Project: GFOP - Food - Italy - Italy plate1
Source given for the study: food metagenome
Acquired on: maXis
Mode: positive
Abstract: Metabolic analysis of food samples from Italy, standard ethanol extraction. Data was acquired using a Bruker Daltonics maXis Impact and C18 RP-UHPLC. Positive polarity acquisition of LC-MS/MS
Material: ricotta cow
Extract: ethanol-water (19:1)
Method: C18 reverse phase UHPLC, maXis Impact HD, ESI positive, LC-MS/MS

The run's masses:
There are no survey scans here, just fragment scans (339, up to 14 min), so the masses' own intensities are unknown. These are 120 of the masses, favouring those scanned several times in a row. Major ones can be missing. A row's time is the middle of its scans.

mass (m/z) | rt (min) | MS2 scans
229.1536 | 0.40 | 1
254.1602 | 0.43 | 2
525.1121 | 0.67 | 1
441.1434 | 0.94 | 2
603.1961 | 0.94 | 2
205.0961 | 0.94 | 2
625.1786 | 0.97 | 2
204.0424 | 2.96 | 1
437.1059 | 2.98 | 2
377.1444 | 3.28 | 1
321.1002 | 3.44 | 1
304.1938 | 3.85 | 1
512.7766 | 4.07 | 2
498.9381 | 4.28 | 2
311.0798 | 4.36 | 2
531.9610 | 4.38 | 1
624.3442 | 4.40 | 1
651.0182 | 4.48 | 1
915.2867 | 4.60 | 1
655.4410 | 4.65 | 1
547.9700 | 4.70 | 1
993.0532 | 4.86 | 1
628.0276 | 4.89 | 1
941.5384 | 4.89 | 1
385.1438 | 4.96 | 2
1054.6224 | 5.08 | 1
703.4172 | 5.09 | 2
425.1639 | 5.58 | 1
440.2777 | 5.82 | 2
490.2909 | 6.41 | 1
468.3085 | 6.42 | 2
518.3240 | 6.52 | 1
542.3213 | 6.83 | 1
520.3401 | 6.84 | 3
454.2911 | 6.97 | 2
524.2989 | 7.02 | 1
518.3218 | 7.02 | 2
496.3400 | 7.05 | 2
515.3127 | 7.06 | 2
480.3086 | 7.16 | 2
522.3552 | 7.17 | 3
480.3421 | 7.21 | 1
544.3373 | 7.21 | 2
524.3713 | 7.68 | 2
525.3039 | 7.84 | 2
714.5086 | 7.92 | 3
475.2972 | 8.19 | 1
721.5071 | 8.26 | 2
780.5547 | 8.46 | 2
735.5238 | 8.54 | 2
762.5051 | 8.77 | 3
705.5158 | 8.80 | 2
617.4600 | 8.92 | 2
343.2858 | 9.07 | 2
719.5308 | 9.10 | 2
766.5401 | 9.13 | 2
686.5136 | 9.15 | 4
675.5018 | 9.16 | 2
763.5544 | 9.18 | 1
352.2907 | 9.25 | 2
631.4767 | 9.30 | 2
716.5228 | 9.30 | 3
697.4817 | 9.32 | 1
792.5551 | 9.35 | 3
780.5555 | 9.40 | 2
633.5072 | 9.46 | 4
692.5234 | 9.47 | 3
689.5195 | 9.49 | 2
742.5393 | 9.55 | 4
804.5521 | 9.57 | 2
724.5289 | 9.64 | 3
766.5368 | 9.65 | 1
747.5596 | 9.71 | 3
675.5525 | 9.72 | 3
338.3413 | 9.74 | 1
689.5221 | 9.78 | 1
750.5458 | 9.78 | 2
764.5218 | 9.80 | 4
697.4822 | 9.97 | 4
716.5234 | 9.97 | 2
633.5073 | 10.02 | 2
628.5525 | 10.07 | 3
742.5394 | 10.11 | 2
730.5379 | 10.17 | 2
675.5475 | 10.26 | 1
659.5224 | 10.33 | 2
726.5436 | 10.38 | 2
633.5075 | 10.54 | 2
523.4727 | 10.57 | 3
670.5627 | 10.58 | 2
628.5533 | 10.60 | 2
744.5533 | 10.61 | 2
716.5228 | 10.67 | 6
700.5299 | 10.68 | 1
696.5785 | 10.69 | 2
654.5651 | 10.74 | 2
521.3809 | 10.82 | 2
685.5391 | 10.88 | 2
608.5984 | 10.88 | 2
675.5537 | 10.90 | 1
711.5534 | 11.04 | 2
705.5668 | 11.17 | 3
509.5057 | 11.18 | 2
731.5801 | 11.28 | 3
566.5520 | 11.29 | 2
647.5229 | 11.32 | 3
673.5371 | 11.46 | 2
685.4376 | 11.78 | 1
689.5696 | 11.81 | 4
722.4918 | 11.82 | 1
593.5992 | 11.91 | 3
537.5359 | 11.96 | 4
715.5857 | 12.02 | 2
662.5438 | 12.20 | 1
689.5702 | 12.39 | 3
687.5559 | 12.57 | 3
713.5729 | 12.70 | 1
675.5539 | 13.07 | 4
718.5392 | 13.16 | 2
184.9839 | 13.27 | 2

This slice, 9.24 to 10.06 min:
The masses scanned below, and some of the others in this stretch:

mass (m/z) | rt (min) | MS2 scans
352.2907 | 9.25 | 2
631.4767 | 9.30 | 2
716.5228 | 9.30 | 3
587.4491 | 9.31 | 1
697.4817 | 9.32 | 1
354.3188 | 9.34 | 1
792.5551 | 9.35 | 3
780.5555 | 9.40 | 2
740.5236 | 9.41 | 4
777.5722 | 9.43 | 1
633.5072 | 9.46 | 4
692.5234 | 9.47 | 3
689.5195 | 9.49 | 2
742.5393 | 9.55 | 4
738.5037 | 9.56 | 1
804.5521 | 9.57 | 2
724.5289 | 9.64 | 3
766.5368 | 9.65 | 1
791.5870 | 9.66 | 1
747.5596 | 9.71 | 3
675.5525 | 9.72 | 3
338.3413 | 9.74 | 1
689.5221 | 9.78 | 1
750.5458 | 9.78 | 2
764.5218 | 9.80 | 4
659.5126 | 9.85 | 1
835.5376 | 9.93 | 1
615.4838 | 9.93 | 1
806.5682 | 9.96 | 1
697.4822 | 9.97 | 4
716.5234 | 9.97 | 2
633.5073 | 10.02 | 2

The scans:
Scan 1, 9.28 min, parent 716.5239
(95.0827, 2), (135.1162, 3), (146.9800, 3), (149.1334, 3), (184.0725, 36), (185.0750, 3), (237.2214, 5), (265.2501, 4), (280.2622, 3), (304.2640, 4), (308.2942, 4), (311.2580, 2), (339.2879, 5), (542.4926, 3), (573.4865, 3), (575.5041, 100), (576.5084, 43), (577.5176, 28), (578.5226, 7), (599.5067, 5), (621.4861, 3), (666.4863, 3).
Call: The ion is C39H75NO8P+. Class: Glycerophospholipids.
Peak formulas, by exact mass: 339.2879 C21H39O3+; 577.5176 C37H69O4+

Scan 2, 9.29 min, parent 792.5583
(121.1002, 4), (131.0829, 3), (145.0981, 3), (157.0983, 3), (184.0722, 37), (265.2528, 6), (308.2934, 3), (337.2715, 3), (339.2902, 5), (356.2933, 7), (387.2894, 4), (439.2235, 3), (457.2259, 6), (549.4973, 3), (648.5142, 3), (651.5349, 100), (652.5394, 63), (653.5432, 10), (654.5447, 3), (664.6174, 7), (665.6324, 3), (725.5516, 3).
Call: The ion is C45H79NO8P+.

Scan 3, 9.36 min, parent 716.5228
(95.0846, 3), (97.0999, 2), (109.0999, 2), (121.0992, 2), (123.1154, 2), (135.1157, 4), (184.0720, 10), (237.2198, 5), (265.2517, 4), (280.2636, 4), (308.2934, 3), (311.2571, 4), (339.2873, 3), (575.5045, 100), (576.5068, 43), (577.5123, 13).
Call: The ion is C39H75NO8P+.

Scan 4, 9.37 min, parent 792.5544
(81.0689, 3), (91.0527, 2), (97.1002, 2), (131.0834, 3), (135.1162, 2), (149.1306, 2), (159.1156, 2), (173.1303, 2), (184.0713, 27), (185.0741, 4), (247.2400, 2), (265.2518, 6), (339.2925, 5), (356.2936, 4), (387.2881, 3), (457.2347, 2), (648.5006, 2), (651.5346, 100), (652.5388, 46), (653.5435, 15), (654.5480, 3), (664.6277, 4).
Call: The ion is C45H79NO8P+.

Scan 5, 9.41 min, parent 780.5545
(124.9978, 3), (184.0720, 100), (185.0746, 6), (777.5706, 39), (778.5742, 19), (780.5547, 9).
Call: phosphatidylcholine; PC 36:5; C44H78NO8P; [M+H]+.

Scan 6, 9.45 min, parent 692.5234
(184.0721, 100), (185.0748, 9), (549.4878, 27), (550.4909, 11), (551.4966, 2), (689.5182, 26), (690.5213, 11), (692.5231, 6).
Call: Fragments are those of a phosphatidylcholine. Mass fits PC 29:0, C37H74NO8P, as [M+H]+.

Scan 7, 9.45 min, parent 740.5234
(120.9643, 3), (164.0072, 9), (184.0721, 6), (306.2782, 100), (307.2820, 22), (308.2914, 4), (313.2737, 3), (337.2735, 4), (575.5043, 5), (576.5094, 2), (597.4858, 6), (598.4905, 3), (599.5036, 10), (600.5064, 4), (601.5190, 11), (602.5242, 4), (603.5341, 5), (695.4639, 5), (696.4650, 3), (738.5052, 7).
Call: The ion is C41H75NO8P+. Class: Glycerophospholipids.
Peak formulas, by exact mass: 306.2782 C20H36NO+; 308.2914 C20H38NO+; 597.4858 C39H65O4+

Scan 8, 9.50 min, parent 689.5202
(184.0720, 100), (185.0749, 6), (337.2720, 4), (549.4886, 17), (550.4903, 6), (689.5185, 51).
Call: C37H74N2O7P+; most likely C37H73N2O7P as [M+H]+. No structure assigned.
Peak formulas, by exact mass: 337.2720 C21H37O3+; 689.5185 C37H74N2O7P+ precursor

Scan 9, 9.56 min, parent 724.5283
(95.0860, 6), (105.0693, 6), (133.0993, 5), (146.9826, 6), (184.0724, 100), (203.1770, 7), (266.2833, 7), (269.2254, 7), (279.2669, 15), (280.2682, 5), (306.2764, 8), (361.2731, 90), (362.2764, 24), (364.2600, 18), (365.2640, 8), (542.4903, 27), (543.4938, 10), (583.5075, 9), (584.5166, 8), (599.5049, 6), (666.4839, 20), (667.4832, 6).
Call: The ion is C41H75NO7P+. Class: Glycerophospholipids.
Peak formulas, by exact mass: 105.0693 C8H9+; 133.0993 C10H13+; 146.9826 C4H4O4P+; 203.1770 C15H23+; 266.2833 C18H36N+; 269.2254 C20H29+; 279.2669 C19H35O+; 306.2764 C20H36NO+; 542.4903 C36H64NO2+; 666.4839 C38H69NO6P+

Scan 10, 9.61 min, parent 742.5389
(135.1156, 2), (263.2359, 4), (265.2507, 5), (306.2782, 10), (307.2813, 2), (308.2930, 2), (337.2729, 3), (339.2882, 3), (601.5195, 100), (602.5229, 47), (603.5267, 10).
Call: phosphatidylethanolamine; PE 36:3; C41H76NO8P; [M+H]+.
Peak formulas, by exact mass: 263.2359 C18H31O+; 265.2507 C18H33O+; 306.2782 C20H36NO+

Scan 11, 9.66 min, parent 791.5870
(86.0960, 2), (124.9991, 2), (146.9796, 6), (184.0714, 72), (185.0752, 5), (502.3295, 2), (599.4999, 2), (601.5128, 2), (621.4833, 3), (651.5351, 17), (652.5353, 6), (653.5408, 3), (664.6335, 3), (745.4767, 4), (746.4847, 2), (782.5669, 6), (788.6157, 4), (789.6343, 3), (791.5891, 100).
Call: Ion formula probably C42H84N2O9P+.
Peak formulas, by exact mass: 621.4833 C34H70O7P+; 791.5891 C42H84N2O9P+ precursor

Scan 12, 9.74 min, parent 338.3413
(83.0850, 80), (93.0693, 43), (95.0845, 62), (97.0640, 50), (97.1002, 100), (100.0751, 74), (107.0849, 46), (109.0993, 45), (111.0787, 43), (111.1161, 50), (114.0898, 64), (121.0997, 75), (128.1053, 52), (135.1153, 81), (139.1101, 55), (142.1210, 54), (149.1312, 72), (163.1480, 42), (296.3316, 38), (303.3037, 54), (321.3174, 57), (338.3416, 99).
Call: FA 22:1 amide, C22H43NO, [M+H]+ (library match). Class: fatty acid amide.
Peak formulas, by exact mass: 83.0850 C6H11+; 93.0693 C7H9+; 95.0845 C7H11+; 97.0640 C6H9O+; 97.1002 C7H13+; 100.0751 C5H10NO+; 107.0849 C8H11+; 111.0787 C7H11O+; 111.1161 C8H15+; 114.0898 C6H12NO+; 121.0997 C9H13+; 128.1053 C7H14NO+; 135.1153 C10H15+; 139.1101 C9H15O+; 142.1210 C8H16NO+; 149.1312 C11H17+; 303.3037 C22H39+; 338.3416 C22H44NO+ precursor

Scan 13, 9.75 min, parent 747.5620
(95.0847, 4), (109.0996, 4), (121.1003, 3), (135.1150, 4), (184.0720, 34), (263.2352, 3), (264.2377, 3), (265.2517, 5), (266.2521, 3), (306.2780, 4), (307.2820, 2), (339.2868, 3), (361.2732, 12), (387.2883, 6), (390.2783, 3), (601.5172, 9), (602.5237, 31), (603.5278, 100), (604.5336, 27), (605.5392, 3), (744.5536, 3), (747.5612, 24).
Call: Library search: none. Ranked ion formulas (unconfirmed): C40H80N2O8P+ 0.14.

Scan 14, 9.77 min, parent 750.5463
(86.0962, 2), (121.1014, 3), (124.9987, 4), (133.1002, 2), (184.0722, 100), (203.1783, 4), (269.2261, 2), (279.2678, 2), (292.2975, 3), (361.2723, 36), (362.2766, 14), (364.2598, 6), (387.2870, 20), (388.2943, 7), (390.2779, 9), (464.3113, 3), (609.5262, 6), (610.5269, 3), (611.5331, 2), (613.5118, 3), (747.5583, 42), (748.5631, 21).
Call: Ion formula probably C43H77NO7P+. Class: Glycerophospholipids.
Peak formulas, by exact mass: 361.2723 C23H37O3+; 387.2870 C25H39O3+; 388.2943 C21H43NO3P+; 390.2779 C27H36NO+

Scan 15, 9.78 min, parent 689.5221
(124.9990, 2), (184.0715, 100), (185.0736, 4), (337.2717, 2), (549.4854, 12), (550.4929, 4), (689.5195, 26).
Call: Ion formula probably C37H74N2O7P+.

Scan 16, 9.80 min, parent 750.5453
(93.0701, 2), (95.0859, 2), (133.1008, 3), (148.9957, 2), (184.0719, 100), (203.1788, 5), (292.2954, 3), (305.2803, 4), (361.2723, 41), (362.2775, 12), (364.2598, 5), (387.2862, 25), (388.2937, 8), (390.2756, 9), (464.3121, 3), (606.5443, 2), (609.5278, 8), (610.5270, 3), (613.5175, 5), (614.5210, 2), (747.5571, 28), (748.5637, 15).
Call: The ion is C43H77NO7P+. Class: Glycerophospholipids.
Peak formulas, by exact mass: 203.1788 C15H23+; 305.2803 C21H37O+; 361.2723 C23H37O3+; 387.2862 C25H39O3+; 388.2937 C21H43NO3P+; 613.5175 C40H69O4+

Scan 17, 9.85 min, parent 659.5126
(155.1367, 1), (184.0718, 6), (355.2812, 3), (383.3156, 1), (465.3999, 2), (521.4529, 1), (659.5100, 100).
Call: Lipid: SM 31:2;O2 (C36H71N2O6P, [M+H]+).
Peak formulas, by exact mass: 465.3999 C28H53N2O3+; 659.5100 C36H72N2O6P+ precursor

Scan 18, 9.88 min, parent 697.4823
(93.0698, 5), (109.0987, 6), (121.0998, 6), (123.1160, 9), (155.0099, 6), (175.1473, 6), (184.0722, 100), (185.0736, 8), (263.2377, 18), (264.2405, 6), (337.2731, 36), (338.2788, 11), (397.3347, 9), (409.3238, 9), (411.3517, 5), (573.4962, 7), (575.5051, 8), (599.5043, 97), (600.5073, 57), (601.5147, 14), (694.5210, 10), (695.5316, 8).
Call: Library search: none. Formula: undetermined. Small ions: 123.1160 C9H15+, 121.0998 C9H13+, 93.0698 C7H9+.

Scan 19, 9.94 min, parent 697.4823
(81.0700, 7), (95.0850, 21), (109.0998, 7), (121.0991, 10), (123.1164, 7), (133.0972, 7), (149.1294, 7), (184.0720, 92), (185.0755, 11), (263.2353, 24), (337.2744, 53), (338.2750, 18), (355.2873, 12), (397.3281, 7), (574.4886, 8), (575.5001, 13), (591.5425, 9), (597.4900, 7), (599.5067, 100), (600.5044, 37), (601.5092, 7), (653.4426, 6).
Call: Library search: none. Formula: undetermined. Small ions: 123.1164 C9H15+, 109.0998 C8H13+, 95.0850 C7H11+, 81.0700 C6H9+.

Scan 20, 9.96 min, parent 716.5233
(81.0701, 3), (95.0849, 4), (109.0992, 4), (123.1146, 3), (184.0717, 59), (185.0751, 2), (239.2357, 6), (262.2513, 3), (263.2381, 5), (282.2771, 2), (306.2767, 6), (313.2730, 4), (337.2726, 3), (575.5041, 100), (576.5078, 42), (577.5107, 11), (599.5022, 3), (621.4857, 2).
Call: The ion is C39H75NO8P+.

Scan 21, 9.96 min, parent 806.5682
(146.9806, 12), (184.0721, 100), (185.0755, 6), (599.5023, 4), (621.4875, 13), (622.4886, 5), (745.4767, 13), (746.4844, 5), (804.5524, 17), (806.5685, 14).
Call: C46H81NO8P+; most likely C46H80NO8P as [M+H]+. No structure assigned. Class: Glycerophospholipids.
Peak formulas, by exact mass: 599.5023 C39H67O4+; 621.4875 C44H63NO+•; 806.5685 C46H81NO8P+ precursor

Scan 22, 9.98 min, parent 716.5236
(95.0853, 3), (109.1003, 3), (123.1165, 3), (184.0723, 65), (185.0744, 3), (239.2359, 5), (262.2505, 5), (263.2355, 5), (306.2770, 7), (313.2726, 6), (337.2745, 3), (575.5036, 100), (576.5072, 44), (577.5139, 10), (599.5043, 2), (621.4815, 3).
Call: The ion is C39H75NO8P+. Class: Glycerophospholipids.
Peak formulas, by exact mass: 239.2359 C16H31O+; 262.2505 C18H32N+; 263.2355 C18H31O+; 306.2770 C20H36NO+; 313.2726 C19H37O3+; 577.5139 C37H69O4+

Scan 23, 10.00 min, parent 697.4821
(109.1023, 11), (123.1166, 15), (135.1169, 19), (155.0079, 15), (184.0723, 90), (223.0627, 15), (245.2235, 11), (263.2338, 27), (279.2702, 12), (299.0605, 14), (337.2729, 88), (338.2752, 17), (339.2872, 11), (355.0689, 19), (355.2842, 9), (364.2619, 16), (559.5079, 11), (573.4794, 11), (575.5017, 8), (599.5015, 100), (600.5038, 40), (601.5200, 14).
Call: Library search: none. Formula: undetermined. Precursor loses H3PO4 to 599.5015. Small ions: 123.1166 C9H15+.

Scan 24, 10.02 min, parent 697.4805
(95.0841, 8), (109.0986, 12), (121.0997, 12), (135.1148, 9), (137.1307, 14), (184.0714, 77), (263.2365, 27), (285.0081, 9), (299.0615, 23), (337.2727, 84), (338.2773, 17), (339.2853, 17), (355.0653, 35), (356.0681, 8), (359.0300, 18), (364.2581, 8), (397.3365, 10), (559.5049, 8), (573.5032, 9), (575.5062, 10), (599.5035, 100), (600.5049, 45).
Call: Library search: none. Formula: undetermined. Small ions: 137.1307 C10H17+, 121.0997 C9H13+, 95.0841 C7H11+.

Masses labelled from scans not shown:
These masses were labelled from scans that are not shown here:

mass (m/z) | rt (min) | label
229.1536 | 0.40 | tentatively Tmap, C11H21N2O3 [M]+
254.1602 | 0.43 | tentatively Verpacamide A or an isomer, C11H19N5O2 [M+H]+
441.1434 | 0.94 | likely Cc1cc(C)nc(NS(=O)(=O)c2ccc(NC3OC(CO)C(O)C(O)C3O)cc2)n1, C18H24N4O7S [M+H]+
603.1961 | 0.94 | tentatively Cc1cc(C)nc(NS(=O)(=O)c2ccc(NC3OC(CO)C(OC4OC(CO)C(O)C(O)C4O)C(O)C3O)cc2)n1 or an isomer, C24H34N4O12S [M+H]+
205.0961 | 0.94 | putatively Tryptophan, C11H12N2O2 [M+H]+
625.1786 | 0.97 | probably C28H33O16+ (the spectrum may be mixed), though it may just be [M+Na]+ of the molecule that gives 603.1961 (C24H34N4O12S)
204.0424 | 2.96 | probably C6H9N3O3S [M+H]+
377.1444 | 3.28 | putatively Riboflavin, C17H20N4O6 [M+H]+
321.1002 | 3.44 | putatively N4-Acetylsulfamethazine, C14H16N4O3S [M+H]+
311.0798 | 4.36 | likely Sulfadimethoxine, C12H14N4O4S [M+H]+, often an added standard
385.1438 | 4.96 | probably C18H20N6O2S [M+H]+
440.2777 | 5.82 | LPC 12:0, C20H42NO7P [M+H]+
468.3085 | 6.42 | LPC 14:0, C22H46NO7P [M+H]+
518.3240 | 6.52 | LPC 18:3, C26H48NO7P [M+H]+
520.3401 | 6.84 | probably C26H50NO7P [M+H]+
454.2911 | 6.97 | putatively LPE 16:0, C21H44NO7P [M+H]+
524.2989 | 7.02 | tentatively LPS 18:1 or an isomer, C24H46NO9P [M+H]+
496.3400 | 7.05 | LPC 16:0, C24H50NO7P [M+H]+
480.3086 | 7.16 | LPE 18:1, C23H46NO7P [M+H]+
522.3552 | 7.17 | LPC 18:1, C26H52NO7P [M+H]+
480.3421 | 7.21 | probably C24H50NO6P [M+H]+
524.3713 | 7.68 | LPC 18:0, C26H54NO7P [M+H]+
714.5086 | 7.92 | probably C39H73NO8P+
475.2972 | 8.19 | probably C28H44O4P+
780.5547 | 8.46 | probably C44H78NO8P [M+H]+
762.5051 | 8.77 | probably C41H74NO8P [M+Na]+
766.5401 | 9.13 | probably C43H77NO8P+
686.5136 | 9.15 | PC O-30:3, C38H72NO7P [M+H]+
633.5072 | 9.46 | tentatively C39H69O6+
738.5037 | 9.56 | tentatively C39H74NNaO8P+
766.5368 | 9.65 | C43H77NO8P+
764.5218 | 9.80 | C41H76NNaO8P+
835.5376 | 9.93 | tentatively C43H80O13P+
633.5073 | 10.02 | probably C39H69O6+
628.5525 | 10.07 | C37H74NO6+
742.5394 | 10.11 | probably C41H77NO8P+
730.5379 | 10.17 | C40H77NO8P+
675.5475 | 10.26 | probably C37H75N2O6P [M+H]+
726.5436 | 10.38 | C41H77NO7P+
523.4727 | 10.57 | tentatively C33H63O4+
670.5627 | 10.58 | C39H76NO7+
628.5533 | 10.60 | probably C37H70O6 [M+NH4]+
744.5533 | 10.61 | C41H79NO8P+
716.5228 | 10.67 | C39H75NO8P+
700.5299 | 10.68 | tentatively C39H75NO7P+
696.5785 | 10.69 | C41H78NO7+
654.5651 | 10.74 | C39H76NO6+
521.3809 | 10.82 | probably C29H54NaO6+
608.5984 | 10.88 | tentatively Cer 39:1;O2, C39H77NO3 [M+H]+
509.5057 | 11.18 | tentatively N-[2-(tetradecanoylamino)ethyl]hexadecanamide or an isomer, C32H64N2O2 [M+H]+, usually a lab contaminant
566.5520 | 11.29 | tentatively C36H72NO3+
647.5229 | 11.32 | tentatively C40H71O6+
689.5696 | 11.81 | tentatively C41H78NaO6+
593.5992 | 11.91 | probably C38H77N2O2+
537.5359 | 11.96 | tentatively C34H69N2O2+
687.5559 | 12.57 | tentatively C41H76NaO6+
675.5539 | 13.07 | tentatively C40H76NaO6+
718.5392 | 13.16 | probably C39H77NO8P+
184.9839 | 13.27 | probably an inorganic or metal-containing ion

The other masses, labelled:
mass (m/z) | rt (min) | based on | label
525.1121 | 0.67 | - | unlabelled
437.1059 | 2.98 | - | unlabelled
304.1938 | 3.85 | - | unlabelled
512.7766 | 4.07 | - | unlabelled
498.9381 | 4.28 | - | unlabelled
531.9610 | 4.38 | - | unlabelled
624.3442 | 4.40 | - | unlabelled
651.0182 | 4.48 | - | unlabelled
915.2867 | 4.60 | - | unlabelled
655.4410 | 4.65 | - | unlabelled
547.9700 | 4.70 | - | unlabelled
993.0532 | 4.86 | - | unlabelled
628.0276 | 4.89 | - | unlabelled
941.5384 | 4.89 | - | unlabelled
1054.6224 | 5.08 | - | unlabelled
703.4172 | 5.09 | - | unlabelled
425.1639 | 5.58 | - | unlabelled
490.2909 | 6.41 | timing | probably [M+Na]+ of the molecule that gives 468.3085 (LPC 14:0)
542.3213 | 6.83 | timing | probably [M+Na]+ of the molecule that gives 520.3401 (C26H50NO7P)
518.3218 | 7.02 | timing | probably [M+Na]+ of the molecule that gives 496.3400 (LPC 16:0)
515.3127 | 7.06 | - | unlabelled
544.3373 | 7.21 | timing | probably [M+Na]+ of the molecule that gives 522.3552 (LPC 18:1)
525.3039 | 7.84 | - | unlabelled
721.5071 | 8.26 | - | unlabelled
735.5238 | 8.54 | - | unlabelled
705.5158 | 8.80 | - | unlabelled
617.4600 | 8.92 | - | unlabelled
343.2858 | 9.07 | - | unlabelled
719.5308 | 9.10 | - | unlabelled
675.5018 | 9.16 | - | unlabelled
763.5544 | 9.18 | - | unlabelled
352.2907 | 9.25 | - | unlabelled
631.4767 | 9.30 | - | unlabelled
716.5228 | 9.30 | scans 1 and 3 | C39H75NO8P+
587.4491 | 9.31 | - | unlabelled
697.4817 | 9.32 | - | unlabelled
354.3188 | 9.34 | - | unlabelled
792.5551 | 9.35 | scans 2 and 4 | probably C45H79NO8P+
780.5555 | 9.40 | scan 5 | PC 36:5, C44H78NO8P [M+H]+
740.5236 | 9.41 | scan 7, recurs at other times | C41H75NO8P+ (perhaps background, or a peak's tail)
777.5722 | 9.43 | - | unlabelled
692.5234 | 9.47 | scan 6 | PC 29:0, C37H74NO8P [M+H]+
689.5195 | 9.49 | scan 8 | probably C37H73N2O7P [M+H]+
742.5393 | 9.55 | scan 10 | PE 36:3, C41H76NO8P [M+H]+
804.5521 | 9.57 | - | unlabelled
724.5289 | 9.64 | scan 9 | C41H75NO7P+
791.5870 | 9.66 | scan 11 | tentatively C42H84N2O9P+
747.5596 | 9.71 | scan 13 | unlabelled
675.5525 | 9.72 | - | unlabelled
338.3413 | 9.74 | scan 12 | putatively FA 22:1 amide, C22H43NO [M+H]+, usually a lab contaminant
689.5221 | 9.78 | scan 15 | tentatively C37H74N2O7P+
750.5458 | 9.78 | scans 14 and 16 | tentatively C43H77NO7P+
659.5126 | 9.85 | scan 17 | SM 31:2;O2, C36H71N2O6P [M+H]+
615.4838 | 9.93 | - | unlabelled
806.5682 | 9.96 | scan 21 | probably C46H80NO8P [M+H]+
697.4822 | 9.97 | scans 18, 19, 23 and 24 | unlabelled
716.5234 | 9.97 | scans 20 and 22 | probably C39H75NO8P+
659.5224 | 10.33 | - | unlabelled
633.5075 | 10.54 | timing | probably [M+Na]+ of the molecule that gives 628.5533 (C37H70O6)
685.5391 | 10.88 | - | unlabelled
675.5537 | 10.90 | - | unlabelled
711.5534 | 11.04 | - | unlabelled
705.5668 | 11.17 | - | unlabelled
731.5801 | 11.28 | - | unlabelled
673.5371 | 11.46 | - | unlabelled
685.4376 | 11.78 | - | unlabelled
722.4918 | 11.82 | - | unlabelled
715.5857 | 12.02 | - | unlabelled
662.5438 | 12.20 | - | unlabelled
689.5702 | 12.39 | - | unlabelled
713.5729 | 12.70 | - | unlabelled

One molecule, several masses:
- At 6.42 min, 2 masses probably come from one molecule, LPC 14:0 (C22H46NO7P): 468.3085 [M+H]+ and 490.2909 [M+Na]+.
- At 6.84 min, 2 masses probably come from one molecule, C26H50NO7P: 520.3401 [M+H]+ and 542.3213 [M+Na]+.
- At 7.05 min, 2 masses probably come from one molecule, LPC 16:0 (C24H50NO7P): 496.3400 [M+H]+ and 518.3218 [M+Na]+.
- At 7.17 min, 2 masses probably come from one molecule, LPC 18:1 (C26H52NO7P): 522.3552 [M+H]+ and 544.3373 [M+Na]+.
- At 10.60 min, 2 masses probably come from one molecule, C37H70O6: 628.5533 [M+NH4]+ and 633.5075 [M+Na]+.